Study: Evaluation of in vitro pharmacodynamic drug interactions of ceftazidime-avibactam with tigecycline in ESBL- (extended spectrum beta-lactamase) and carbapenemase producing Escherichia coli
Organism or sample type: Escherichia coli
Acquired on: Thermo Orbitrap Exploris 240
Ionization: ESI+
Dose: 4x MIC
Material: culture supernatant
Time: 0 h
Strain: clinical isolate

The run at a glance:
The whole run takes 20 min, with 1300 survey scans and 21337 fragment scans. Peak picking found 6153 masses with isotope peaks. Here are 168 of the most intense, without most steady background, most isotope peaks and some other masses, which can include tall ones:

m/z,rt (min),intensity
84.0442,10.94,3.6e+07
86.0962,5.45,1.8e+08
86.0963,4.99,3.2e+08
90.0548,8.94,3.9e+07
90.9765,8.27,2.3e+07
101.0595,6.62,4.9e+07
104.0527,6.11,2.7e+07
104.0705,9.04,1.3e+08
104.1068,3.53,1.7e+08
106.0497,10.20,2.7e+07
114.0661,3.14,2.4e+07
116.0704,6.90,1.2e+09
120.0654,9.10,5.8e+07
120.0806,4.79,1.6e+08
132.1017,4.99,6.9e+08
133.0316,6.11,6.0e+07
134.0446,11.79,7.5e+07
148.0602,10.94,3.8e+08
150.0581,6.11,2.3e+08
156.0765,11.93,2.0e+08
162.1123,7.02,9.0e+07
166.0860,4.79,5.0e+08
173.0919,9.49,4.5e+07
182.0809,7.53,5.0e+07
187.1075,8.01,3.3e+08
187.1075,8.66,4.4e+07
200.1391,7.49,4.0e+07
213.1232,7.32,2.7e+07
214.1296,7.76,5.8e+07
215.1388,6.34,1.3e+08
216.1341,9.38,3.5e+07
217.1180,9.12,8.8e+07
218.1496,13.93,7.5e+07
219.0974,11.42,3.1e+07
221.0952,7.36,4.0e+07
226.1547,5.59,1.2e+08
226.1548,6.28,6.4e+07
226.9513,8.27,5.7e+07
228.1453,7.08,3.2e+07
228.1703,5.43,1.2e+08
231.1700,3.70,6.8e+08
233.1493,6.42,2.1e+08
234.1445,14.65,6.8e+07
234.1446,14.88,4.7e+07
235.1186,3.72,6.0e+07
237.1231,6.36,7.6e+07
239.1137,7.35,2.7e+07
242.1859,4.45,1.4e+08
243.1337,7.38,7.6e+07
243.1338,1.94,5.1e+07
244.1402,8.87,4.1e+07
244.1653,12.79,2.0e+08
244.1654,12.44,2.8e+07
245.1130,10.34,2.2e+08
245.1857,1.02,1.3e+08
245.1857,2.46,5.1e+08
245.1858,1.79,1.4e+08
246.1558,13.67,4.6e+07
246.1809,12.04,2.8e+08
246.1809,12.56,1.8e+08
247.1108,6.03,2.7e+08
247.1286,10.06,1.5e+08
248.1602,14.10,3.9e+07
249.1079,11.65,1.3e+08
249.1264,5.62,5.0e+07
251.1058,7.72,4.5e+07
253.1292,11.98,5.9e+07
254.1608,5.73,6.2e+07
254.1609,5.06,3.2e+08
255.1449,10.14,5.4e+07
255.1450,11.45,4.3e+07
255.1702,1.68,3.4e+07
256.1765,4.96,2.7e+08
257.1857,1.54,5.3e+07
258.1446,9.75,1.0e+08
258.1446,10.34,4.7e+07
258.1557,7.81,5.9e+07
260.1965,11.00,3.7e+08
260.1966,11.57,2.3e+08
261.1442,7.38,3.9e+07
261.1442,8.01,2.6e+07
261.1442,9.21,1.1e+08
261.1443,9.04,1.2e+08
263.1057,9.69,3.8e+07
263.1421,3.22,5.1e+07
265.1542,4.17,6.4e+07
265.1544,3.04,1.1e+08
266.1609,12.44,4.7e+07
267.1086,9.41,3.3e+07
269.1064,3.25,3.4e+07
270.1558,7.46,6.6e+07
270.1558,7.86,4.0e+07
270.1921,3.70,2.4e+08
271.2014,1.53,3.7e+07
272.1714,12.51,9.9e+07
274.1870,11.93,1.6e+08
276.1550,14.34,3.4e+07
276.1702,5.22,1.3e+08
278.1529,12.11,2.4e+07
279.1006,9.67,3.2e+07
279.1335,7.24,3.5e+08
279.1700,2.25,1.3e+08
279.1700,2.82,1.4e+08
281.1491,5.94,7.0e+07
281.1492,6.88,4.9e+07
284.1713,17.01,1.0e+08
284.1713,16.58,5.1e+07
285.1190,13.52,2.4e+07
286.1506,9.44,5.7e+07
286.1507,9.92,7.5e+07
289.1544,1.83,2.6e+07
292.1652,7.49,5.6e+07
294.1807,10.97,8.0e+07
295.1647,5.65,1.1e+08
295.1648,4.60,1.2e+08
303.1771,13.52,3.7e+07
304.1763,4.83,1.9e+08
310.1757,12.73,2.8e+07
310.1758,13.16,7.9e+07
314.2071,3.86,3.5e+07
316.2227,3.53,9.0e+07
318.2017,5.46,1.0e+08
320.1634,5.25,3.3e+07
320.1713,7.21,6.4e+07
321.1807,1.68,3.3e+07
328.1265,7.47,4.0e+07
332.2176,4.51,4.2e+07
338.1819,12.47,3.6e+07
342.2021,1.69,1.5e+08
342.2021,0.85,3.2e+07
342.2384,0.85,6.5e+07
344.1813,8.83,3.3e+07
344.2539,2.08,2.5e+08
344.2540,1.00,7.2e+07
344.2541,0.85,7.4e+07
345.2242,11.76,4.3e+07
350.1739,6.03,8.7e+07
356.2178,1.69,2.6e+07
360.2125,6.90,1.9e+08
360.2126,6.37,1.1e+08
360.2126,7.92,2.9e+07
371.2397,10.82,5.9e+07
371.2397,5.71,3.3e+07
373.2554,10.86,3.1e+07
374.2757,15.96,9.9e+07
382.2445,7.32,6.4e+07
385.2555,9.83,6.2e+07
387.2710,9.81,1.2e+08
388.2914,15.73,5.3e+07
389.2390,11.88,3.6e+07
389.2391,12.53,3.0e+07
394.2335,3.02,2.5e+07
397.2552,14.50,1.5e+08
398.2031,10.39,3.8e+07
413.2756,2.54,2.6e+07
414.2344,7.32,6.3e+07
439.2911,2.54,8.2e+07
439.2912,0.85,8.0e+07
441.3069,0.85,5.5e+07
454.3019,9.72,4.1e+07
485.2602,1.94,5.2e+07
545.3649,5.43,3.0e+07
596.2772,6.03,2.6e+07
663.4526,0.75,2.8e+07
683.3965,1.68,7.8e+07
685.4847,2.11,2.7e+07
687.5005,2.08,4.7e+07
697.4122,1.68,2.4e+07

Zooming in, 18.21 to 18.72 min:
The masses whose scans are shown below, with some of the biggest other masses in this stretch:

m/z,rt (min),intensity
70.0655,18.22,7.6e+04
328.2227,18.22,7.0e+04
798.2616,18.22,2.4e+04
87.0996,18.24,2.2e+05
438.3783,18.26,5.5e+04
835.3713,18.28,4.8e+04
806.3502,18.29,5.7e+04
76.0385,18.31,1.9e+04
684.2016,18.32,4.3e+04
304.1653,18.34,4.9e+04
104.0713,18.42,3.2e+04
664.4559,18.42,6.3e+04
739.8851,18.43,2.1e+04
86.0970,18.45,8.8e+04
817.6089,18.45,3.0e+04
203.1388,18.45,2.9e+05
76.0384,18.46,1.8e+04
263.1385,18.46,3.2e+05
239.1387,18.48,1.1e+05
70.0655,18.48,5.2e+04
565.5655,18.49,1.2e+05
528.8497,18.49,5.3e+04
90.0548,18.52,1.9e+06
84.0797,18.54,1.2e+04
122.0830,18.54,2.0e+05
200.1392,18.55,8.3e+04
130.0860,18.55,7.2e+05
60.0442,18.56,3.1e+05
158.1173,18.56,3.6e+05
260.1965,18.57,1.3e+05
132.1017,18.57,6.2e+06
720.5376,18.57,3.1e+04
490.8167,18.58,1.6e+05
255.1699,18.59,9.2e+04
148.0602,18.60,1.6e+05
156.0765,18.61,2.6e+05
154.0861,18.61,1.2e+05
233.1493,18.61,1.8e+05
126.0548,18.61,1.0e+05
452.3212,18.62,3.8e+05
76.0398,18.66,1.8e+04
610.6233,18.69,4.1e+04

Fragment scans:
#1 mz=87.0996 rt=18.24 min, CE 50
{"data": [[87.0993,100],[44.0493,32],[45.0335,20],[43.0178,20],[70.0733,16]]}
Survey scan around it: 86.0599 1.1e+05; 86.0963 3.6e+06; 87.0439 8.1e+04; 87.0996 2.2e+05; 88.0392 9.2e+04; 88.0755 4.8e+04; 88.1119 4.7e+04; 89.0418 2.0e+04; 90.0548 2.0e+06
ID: Composition C5H12N+; not identified further. The selected precursor is its M+1 isotope peak.

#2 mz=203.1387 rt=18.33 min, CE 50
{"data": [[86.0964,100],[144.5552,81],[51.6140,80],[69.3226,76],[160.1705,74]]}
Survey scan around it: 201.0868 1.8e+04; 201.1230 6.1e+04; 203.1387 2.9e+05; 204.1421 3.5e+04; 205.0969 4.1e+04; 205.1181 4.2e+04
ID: Composition C9H19N2O3+; not identified further. This scan alone may not settle the call. Some main peaks are unassigned, so the spectrum may be mixed.

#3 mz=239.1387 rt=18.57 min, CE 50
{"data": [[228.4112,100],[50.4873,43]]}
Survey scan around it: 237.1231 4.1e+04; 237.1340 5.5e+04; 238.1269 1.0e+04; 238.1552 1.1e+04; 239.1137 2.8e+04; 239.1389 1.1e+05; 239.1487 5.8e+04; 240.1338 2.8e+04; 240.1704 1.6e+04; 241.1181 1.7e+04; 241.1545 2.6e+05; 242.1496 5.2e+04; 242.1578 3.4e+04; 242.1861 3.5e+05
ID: Ion formula probably C12H19N2O3+. This scan alone may not settle the call. Some main peaks are unassigned, so the spectrum may be mixed.

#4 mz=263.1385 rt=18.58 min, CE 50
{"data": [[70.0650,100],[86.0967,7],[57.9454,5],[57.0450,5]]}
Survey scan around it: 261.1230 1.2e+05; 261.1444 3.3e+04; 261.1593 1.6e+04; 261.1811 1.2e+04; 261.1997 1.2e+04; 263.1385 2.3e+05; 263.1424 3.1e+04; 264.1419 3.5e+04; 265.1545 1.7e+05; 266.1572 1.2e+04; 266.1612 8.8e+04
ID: Ion formula probably C14H19N2O3+. (p = 0.52).
Ranked candidates for C14H18N2O3 [M+H]+:
- Prolylyphenylalanine, O=C(O)C(Cc1ccccc1)NC(=O)C1CCCN1 24%
- other 76%
Assigned peaks:
- 57.0450: C2H5N2+
- 70.0650: C4H8N+
- 86.0967: C5H12N+

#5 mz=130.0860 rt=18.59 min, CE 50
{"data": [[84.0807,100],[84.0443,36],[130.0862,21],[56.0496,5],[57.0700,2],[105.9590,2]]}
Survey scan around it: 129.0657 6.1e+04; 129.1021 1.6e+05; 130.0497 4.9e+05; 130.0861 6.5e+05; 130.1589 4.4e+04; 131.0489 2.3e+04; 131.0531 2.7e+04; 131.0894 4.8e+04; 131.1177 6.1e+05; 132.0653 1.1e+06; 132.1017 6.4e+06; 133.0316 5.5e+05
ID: [M+H]+ of C6H11NO2; best candidate, uncertain: Pipecolic acid, O=C(O)C1CCCCN1. (p = 0.70). Class: Carboxylic acids and derivatives.
Ranked candidates for C6H11NO2 [M+H]+:
- Pipecolic acid, O=C(O)C1CCCCN1 70%
- other 30%
Assigned peaks:
- 56.0496: C3H6N+ (loss of C3H6O2)
- 84.0443: C4H6NO+ (loss of C2H6O)
- 84.0807: C5H10N+ (loss of CH2O2)
- 130.0862: C6H12NO2+ precursor

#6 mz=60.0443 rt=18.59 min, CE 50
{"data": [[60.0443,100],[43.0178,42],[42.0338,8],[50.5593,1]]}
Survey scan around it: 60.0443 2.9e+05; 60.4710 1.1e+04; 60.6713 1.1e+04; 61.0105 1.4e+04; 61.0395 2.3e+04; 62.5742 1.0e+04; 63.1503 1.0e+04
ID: Composition C2H6NO+; not identified further. (p = 1.00). Class: Carboximidic acids and derivatives. May be an in-source fragment.
Assigned peaks:
- 42.0338: C2H4N+ (loss of H2O)
- 43.0178: C2H3O+ (loss of NH3)
- 60.0443: C2H6NO+ precursor

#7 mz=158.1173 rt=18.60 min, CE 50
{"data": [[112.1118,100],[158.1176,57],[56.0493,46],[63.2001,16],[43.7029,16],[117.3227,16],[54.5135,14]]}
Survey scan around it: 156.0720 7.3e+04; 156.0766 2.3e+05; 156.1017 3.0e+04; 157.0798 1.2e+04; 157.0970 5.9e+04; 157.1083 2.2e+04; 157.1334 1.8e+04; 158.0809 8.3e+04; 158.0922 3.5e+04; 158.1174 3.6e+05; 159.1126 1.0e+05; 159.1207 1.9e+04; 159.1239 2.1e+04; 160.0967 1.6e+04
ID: Composition C8H16NO2+; not identified further. (p = 0.98). Class: Carboxylic acids and derivatives. This scan alone may not settle the call.
Assigned peaks:
- 56.0493: C3H6N+
- 112.1118: C7H14N+ (loss of CH2O2)
- 158.1176: C8H16NO2+ precursor

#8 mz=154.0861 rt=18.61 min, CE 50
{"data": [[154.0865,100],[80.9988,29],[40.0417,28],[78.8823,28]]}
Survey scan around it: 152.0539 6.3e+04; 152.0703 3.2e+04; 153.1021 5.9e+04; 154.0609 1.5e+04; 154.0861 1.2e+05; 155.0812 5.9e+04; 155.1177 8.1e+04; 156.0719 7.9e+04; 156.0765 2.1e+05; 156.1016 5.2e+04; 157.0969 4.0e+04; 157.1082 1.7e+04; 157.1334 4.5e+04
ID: Ion formula probably C8H12NO2+.

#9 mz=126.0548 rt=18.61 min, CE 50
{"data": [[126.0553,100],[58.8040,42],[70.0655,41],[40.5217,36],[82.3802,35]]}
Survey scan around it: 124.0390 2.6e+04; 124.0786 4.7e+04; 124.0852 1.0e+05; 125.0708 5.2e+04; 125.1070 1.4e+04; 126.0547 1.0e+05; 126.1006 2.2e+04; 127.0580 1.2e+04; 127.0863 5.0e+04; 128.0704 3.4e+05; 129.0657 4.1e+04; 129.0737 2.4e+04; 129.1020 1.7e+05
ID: Composition C6H8NO2+; not identified further. This scan alone may not settle the call.

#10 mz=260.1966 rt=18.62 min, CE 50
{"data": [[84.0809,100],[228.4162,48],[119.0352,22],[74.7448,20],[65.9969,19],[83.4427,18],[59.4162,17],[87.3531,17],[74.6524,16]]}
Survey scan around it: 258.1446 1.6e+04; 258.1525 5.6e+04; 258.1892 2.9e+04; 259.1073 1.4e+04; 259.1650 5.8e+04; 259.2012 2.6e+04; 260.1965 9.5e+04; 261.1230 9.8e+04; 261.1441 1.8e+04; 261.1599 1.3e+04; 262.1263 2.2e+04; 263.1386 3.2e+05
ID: Ion formula probably C12H26N3O3+.

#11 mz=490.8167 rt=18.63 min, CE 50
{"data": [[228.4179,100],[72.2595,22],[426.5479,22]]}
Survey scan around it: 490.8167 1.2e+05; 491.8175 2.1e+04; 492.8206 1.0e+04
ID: Likely inorganic or metal-containing ion. This scan alone may not settle the call. (p = 0.78)

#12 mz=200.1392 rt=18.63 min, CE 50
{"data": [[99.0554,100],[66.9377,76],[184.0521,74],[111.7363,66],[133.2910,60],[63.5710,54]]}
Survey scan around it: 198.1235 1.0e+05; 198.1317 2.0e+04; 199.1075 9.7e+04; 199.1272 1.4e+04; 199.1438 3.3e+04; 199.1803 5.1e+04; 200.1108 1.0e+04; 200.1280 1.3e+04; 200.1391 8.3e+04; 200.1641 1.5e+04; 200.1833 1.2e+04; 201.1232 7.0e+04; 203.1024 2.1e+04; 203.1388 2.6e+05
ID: Ion formula probably C9H18N3O2+. Some main peaks are unassigned, so the spectrum may be mixed.

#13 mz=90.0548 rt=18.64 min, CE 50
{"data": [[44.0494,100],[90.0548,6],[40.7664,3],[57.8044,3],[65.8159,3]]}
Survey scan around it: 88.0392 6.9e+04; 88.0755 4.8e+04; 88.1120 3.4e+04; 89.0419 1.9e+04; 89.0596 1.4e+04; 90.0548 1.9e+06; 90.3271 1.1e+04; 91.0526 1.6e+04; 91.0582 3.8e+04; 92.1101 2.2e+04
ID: C3H8NO2+; most likely C3H7NO2 as [M+H]+. No structure assigned. This scan alone may not settle the call. (p = 0.71).
Assigned peaks:
- 44.0494: C2H6N+ (loss of CH2O2)
- 90.0548: C3H8NO2+ precursor

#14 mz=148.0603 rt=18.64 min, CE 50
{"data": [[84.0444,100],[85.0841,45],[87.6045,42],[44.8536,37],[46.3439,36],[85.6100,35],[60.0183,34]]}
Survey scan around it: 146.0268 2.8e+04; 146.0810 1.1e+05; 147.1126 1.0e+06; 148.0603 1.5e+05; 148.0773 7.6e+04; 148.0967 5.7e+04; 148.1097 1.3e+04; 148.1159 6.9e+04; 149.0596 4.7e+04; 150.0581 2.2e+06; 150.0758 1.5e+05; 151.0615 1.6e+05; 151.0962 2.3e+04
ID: C5H10NO4+; most likely C5H9NO4 as [M+H]+. No structure assigned. Some main peaks are unassigned, so the spectrum may be mixed. The spectrum may be mixed.

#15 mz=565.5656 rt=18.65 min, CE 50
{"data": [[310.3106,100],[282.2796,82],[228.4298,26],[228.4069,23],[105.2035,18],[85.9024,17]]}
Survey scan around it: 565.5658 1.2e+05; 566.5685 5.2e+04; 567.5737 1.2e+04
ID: Ion formula probably C36H73N2O2+. (p = 0.60).
Ranked candidates for C36H72N2O2 [M+H]+:
- N-[2-(hexadecanoylamino)ethyl]octadecanamide, CCCCCCCCCCCCCCCCCC(=O)NCCNC(=O)CCCCCCCCCCCCCCC 37%
- other 63%
Assigned peaks:
- 282.2796: C18H36NO+
- 310.3106: C20H40NO+

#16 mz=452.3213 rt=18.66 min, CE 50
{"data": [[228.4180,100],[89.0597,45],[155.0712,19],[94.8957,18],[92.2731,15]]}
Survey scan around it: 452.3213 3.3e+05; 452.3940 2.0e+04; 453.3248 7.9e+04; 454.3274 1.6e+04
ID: Ion formula probably C22H46NO8+. Some main peaks are unassigned, so the spectrum may be mixed.

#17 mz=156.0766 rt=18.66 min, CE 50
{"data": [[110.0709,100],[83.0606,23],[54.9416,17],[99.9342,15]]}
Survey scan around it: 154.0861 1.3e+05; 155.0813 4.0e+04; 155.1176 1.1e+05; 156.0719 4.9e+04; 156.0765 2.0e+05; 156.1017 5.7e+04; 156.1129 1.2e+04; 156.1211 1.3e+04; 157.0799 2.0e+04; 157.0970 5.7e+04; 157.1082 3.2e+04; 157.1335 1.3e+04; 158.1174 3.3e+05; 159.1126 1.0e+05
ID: C6H10N3O2+; most likely C6H9N3O2 as [M+H]+. No structure assigned. (p = 0.83). Class: Carboxylic acids and derivatives.
Ranked candidates for C6H9N3O2 [M+H]+:
- histidine, NC(Cc1c[nH]cn1)C(=O)O 43%
- other 57%
Assigned peaks:
- 83.0606: C4H7N2+ (loss of C2H3NO2)
- 110.0709: C5H8N3+ (loss of CH2O2)

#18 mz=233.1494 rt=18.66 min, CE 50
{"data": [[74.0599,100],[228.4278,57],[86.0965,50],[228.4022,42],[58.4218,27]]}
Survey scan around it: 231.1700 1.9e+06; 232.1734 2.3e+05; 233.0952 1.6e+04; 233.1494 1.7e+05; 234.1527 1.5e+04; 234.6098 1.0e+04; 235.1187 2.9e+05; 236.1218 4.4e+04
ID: C10H21N2O4+; most likely C10H20N2O4 as [M+H]+. No structure assigned. (p = 1.00). Class: Carboxylic acids and derivatives.
Ranked candidates for C10H20N2O4 [M+H]+:
- Threonylleucine, CC(C)CC(NC(=O)C(N)C(C)O)C(=O)O 11%
- Thr-Ile, CCC(C)C(NC(=O)C(N)C(C)O)C(=O)O 5%
- other 84%
Assigned peaks:
- 74.0599: C3H8NO+
- 86.0965: C5H12N+

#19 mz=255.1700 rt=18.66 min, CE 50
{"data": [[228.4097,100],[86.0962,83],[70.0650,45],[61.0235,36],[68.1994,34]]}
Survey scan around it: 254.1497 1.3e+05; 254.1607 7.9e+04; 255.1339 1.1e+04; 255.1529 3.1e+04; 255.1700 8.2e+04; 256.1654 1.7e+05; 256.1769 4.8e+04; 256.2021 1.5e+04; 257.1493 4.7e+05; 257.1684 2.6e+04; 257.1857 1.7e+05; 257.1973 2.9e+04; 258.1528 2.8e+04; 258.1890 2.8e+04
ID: Ion formula probably C13H23N2O3+. Some main peaks are unassigned, so the spectrum may be mixed.

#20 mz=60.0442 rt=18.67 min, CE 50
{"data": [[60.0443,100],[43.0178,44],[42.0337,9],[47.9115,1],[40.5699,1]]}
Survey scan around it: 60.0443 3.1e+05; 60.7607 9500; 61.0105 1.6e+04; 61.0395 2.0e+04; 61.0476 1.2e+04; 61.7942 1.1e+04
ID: Composition C2H6NO+; not identified further. (p = 0.99).
Assigned peaks:
- 42.0337: C2H4N+ (loss of H2O)
- 43.0178: C2H3O+ (loss of NH3)
- 60.0443: C2H6NO+ precursor

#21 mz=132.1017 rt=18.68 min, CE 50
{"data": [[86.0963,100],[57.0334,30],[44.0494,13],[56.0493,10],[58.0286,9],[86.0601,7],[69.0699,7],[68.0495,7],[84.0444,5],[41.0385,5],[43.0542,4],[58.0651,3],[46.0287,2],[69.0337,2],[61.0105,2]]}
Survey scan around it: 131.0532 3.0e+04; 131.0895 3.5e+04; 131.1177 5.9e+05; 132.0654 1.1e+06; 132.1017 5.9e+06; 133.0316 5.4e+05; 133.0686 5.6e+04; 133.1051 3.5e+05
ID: Likely Leucine, CC(C)CC(N)C(=O)O or a close isomer (C6H13NO2, [M+H]+). (p = 0.83). Class: Carboxylic acids and derivatives.
Assigned peaks:
- 41.0385: C3H5+ (loss of C3H9NO2)
- 44.0494: C2H6N+ (loss of C4H8O2)
- 56.0493: C3H6N+ (loss of C3H8O2)
- 57.0334: C3H5O+ (loss of C3H9NO)
- 58.0286: C2H4NO+ (loss of C4H10O)
- 68.0495: C4H6N+
- 69.0699: C5H9+ (loss of CH5NO2)
- 84.0444: C4H6NO+
- 86.0601: C4H8NO+ (loss of C2H6O)
- 86.0963: C5H12N+ (loss of CH2O2)

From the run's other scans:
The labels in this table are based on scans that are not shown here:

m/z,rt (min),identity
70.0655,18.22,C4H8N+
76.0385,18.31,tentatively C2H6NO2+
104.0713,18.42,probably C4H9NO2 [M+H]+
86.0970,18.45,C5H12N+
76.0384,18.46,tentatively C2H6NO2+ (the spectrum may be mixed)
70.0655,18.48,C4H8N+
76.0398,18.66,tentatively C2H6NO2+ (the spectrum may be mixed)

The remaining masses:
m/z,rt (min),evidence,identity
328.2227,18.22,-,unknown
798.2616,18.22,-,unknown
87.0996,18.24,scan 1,perhaps an isotope peak of C5H12N+
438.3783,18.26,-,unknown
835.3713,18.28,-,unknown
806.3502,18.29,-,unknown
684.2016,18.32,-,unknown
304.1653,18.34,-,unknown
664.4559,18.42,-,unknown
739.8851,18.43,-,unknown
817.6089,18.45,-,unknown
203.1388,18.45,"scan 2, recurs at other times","probably C9H19N2O3+ (the spectrum may be mixed) (perhaps background, or a peak's tail)"
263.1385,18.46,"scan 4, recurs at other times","tentatively C14H19N2O3+ (perhaps background, or a peak's tail)"
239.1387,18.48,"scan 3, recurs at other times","tentatively C12H19N2O3+ (the spectrum may be mixed) (perhaps background, or a peak's tail)"
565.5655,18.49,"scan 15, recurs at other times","tentatively C36H73N2O2+ (perhaps background, or a peak's tail)"
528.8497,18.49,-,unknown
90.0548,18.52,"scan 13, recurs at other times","probably C3H7NO2 [M+H]+ (perhaps background, or a peak's tail)"
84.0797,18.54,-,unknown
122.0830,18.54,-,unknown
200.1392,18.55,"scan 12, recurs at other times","tentatively C9H18N3O2+ (the spectrum may be mixed) (perhaps background, or a peak's tail)"
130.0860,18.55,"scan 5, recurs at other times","tentatively Pipecolic acid, C6H11NO2 [M+H]+ (perhaps background, or a peak's tail)"
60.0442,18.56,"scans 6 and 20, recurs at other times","C2H6NO+ (perhaps background, or a peak's tail)"
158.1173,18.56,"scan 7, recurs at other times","probably C8H16NO2+ (perhaps background, or a peak's tail)"
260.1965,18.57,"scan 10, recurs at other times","tentatively C12H26N3O3+ (perhaps background, or a peak's tail)"
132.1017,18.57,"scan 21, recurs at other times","likely Leucine or an isomer, C6H13NO2 [M+H]+ (perhaps background, or a peak's tail)"
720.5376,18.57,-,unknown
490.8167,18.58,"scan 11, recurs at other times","probably an inorganic or metal-containing ion (perhaps background, or a peak's tail)"
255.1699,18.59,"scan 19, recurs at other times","tentatively C13H23N2O3+ (the spectrum may be mixed) (perhaps background, or a peak's tail)"
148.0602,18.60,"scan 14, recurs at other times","probably C5H9NO4 [M+H]+ (the spectrum may be mixed) (perhaps background, or a peak's tail)"
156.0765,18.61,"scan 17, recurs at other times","probably C6H9N3O2 [M+H]+ (perhaps background, or a peak's tail)"
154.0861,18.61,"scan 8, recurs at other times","tentatively C8H12NO2+ (perhaps background, or a peak's tail)"
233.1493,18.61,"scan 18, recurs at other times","probably C10H20N2O4 [M+H]+ (perhaps background, or a peak's tail)"
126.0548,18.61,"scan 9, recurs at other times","probably C6H8NO2+ (perhaps background, or a peak's tail)"
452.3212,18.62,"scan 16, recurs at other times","tentatively C22H46NO8+ (the spectrum may be mixed) (perhaps background, or a peak's tail)"
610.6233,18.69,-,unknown